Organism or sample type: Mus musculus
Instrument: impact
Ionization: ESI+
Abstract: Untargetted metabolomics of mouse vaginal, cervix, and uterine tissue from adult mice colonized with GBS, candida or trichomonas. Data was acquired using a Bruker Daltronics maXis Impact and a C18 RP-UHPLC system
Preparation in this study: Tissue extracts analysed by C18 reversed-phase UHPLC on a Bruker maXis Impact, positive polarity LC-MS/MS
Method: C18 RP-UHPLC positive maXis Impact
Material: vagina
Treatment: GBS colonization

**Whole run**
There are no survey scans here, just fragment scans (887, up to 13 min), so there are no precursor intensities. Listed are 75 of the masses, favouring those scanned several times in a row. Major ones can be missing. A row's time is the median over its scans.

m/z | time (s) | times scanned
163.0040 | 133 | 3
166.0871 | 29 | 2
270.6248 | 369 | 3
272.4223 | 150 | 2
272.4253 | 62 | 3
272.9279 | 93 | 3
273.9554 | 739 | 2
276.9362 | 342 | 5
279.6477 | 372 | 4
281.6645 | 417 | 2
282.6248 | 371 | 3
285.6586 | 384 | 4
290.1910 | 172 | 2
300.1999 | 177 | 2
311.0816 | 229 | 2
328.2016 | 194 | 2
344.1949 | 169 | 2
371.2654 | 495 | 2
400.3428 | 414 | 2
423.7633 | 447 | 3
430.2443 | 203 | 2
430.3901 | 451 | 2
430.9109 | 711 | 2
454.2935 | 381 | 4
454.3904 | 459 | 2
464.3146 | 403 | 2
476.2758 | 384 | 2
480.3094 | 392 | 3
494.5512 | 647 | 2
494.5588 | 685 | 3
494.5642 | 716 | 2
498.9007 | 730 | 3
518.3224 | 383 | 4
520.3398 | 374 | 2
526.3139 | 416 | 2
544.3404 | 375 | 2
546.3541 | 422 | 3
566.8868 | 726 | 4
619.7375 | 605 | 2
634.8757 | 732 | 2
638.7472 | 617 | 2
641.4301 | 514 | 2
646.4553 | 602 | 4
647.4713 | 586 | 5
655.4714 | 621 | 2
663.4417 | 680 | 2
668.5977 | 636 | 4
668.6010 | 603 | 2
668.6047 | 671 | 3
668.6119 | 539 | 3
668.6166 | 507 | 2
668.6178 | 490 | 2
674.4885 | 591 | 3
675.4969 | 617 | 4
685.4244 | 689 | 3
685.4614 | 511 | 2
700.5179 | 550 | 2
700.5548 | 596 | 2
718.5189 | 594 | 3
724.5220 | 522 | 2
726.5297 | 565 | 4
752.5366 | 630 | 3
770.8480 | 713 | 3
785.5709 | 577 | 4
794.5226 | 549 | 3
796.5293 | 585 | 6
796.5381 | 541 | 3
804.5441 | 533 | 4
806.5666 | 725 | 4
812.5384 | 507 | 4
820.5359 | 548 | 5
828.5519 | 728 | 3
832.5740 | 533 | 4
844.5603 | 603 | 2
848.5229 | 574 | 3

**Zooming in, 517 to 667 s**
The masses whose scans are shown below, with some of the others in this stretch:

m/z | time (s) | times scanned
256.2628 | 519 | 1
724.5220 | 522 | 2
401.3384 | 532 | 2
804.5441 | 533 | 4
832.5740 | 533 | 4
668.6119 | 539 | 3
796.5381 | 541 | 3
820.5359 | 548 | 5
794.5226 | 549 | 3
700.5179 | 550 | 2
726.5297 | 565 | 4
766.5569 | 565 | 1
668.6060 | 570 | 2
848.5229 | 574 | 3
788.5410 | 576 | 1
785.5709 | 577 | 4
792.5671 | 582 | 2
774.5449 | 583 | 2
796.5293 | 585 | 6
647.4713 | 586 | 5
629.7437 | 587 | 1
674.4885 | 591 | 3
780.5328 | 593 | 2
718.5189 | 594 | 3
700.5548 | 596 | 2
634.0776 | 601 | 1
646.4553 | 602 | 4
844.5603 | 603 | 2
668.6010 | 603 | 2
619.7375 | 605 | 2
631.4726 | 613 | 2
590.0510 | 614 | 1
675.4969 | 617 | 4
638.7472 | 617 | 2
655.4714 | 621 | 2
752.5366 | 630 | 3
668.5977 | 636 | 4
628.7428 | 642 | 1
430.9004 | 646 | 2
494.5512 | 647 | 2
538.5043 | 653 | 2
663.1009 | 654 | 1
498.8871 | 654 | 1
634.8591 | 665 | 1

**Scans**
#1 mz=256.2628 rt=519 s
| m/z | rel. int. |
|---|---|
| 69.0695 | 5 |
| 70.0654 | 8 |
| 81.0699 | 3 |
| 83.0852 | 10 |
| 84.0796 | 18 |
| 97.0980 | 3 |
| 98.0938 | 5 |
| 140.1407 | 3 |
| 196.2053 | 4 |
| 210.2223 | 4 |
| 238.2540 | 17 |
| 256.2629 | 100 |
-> Neutral losses: C2H6O to 210.2223. No formula scored well. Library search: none.

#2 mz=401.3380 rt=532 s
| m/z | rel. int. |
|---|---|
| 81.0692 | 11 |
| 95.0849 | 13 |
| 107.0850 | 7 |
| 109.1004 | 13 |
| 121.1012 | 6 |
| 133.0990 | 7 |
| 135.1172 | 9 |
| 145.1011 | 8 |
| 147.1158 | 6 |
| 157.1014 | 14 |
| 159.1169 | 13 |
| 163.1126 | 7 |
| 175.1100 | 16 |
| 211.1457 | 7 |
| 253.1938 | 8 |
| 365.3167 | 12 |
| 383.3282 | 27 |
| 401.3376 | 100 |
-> Ion formula probably C22H45N2O4+. The call may need more than this one scan.
Possible structures for C22H44N2O4 [M+H]+ (probability):
- CCCCCCCCCCCCCCCC(=O)NCCN(CCO)CC(=O)O, p=29%
- none of these, p=71%
Peak assignments:
- 401.3376 = precursor
- 383.3282 = C22H43N2O3+ (loss of H2O)
- 365.3167 = C22H41N2O2+ (loss of 2 H2O)
- 211.1457 = C11H19N2O2+
- 163.1126 = C11H15O+
- 159.1169 = C12H15+
- 157.1014 = C12H13+
- 145.1011 = C11H13+
- 135.1172 = C10H15+
- 121.1012 = C9H13+
- 107.0850 = C8H11+
- 95.0849 = C7H11+
- 81.0692 = C6H9+

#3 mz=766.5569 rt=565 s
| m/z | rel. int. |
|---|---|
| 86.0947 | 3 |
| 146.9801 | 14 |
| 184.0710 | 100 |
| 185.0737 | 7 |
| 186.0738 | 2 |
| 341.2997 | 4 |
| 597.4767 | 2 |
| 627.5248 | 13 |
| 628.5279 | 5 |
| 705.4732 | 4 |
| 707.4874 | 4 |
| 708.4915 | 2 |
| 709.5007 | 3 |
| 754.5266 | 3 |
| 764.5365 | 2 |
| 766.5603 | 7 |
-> Ion formula probably C40H81NO10P+.

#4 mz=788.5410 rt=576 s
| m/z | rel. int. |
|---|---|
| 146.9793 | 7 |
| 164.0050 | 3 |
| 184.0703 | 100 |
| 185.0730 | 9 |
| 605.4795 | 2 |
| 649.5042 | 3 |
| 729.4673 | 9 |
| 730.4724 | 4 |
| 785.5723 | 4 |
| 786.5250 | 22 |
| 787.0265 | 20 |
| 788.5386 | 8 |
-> Ion formula probably C40H80NNaO10P+. This ion alone may not settle the call.

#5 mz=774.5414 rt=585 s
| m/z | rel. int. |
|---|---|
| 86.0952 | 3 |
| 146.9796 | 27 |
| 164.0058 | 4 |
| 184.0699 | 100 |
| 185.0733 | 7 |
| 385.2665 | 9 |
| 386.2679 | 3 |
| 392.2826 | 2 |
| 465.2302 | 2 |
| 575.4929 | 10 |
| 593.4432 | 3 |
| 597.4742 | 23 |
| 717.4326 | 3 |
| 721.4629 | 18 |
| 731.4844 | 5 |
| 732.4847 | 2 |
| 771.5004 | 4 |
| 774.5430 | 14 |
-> Ion formula probably C45H77NO7P+.

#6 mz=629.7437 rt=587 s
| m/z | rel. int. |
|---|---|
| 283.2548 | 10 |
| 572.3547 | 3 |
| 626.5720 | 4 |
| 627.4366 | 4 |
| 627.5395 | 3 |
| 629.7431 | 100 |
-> Likely inorganic or metal-containing ion. This scan alone may not settle the call.

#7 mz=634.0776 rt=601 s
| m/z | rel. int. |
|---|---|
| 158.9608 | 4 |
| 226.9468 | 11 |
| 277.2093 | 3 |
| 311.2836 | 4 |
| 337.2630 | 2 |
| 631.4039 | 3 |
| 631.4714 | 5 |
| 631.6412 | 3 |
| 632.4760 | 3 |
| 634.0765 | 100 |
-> Likely inorganic or metal-containing ion. This scan alone may not settle the call.

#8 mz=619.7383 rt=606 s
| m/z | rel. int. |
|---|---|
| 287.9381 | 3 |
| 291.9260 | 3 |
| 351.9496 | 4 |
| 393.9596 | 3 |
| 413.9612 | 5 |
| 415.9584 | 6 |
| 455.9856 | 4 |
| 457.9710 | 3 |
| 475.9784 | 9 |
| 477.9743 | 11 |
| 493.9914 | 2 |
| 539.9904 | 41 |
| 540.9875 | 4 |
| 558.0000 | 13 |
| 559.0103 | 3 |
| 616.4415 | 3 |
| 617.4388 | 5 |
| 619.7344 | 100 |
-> Likely inorganic or metal-containing ion. This scan alone may not settle the call.

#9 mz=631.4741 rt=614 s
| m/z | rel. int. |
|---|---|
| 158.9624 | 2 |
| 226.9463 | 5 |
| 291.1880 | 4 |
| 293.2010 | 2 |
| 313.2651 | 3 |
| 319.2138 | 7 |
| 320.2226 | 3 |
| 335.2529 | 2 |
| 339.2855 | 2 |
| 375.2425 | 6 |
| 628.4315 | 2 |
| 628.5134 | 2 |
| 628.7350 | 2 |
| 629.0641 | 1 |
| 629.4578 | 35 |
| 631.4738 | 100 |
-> Ion formula probably C37H66NaO6+. What was isolated is the M+2 isotope of that ion.

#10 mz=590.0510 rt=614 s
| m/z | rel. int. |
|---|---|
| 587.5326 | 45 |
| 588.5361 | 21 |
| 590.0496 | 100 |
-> Likely inorganic or metal-containing ion. This scan alone may not settle the call.

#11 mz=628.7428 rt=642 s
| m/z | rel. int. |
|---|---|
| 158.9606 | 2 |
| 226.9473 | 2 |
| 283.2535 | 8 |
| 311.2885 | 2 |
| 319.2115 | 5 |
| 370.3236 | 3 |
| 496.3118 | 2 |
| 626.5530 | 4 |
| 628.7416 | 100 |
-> Likely inorganic or metal-containing ion. This scan alone may not settle the call.

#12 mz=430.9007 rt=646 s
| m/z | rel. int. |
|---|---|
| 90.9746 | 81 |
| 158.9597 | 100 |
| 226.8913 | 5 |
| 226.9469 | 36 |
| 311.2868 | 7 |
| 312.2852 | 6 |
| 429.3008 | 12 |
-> Likely inorganic or metal-containing ion.

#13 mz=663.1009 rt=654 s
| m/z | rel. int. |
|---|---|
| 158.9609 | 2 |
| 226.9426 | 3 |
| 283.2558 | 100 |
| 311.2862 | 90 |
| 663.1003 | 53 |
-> Likely inorganic or metal-containing ion. This scan alone may not settle the call.

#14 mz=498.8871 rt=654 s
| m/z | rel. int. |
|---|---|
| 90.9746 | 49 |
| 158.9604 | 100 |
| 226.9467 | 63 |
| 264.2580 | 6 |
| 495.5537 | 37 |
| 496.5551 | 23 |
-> Likely inorganic or metal-containing ion.

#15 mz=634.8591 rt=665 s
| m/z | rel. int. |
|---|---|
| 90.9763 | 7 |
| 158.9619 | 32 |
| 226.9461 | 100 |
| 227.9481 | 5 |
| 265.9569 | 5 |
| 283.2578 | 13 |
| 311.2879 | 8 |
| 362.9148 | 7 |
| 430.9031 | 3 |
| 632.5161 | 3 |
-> Likely inorganic or metal-containing ion.

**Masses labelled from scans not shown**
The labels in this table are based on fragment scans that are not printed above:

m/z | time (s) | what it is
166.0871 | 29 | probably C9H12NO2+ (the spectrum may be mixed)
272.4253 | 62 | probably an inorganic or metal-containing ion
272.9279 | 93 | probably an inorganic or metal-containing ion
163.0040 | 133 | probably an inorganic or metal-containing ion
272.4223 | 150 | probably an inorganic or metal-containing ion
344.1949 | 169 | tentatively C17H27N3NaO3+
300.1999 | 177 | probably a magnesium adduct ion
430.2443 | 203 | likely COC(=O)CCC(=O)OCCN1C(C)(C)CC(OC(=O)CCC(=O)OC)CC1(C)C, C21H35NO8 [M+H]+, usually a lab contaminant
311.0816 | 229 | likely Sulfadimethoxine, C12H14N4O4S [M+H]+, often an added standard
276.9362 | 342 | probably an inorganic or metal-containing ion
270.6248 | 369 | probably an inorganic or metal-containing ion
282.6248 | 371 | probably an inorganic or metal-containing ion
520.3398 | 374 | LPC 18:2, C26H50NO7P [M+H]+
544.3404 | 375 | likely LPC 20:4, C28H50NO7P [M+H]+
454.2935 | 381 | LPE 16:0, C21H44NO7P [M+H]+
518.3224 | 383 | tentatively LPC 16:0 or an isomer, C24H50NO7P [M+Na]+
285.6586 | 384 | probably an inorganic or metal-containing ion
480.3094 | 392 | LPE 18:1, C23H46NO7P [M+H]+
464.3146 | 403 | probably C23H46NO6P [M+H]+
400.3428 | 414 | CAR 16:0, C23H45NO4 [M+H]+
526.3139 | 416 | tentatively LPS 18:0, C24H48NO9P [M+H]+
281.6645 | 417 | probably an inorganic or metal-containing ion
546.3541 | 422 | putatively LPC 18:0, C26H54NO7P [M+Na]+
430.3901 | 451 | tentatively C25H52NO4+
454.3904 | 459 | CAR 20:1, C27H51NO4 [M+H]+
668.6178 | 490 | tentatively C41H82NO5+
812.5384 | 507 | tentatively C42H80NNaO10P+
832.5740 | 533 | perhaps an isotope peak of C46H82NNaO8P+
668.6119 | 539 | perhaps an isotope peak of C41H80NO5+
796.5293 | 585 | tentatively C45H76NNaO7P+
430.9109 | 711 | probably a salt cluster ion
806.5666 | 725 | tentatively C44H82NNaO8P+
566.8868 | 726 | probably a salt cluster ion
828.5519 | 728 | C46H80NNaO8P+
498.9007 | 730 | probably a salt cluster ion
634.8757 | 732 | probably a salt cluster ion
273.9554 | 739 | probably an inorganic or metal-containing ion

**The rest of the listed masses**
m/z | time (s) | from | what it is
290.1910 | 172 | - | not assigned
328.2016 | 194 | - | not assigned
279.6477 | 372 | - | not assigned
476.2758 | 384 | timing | probably [M+Na]+ of the molecule that gives 454.2935 (LPE 16:0)
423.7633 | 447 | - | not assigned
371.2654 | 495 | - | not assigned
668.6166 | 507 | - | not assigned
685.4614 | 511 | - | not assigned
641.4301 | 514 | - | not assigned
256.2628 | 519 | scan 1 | not assigned
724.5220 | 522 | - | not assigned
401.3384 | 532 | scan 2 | tentatively C22H45N2O4+
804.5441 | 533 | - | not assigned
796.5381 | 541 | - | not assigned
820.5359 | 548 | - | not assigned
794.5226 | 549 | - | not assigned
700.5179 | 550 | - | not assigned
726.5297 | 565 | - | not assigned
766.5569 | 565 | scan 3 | tentatively C40H81NO10P+
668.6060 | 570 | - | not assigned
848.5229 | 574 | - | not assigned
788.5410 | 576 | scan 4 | tentatively C40H80NNaO10P+
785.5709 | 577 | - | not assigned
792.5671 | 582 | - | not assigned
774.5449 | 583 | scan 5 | tentatively C45H77NO7P+
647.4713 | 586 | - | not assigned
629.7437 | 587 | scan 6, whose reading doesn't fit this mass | not assigned
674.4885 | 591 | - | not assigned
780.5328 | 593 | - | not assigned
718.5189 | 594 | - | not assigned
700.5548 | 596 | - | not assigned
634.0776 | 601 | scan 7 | probably an inorganic or metal-containing ion
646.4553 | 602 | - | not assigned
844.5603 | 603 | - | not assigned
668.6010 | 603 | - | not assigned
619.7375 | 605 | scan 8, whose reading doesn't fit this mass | not assigned
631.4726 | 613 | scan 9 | perhaps an isotope peak of C37H66NaO6+
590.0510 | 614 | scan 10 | probably an inorganic or metal-containing ion
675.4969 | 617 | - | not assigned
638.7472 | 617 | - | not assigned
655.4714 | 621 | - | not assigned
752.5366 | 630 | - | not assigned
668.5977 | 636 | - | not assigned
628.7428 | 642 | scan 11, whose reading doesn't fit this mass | not assigned
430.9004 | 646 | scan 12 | probably an inorganic or metal-containing ion
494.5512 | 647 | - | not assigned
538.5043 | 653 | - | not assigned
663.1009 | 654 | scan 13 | probably an inorganic or metal-containing ion
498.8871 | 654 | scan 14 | probably an inorganic or metal-containing ion
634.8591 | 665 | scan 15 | probably an inorganic or metal-containing ion
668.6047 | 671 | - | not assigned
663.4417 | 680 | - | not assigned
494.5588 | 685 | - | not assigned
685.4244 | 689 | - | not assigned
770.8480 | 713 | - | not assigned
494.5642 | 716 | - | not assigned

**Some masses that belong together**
- At 381 s, 2 masses probably come from one molecule, LPE 16:0 (C21H44NO7P): 454.2935 [M+H]+ and 476.2758 [M+Na]+.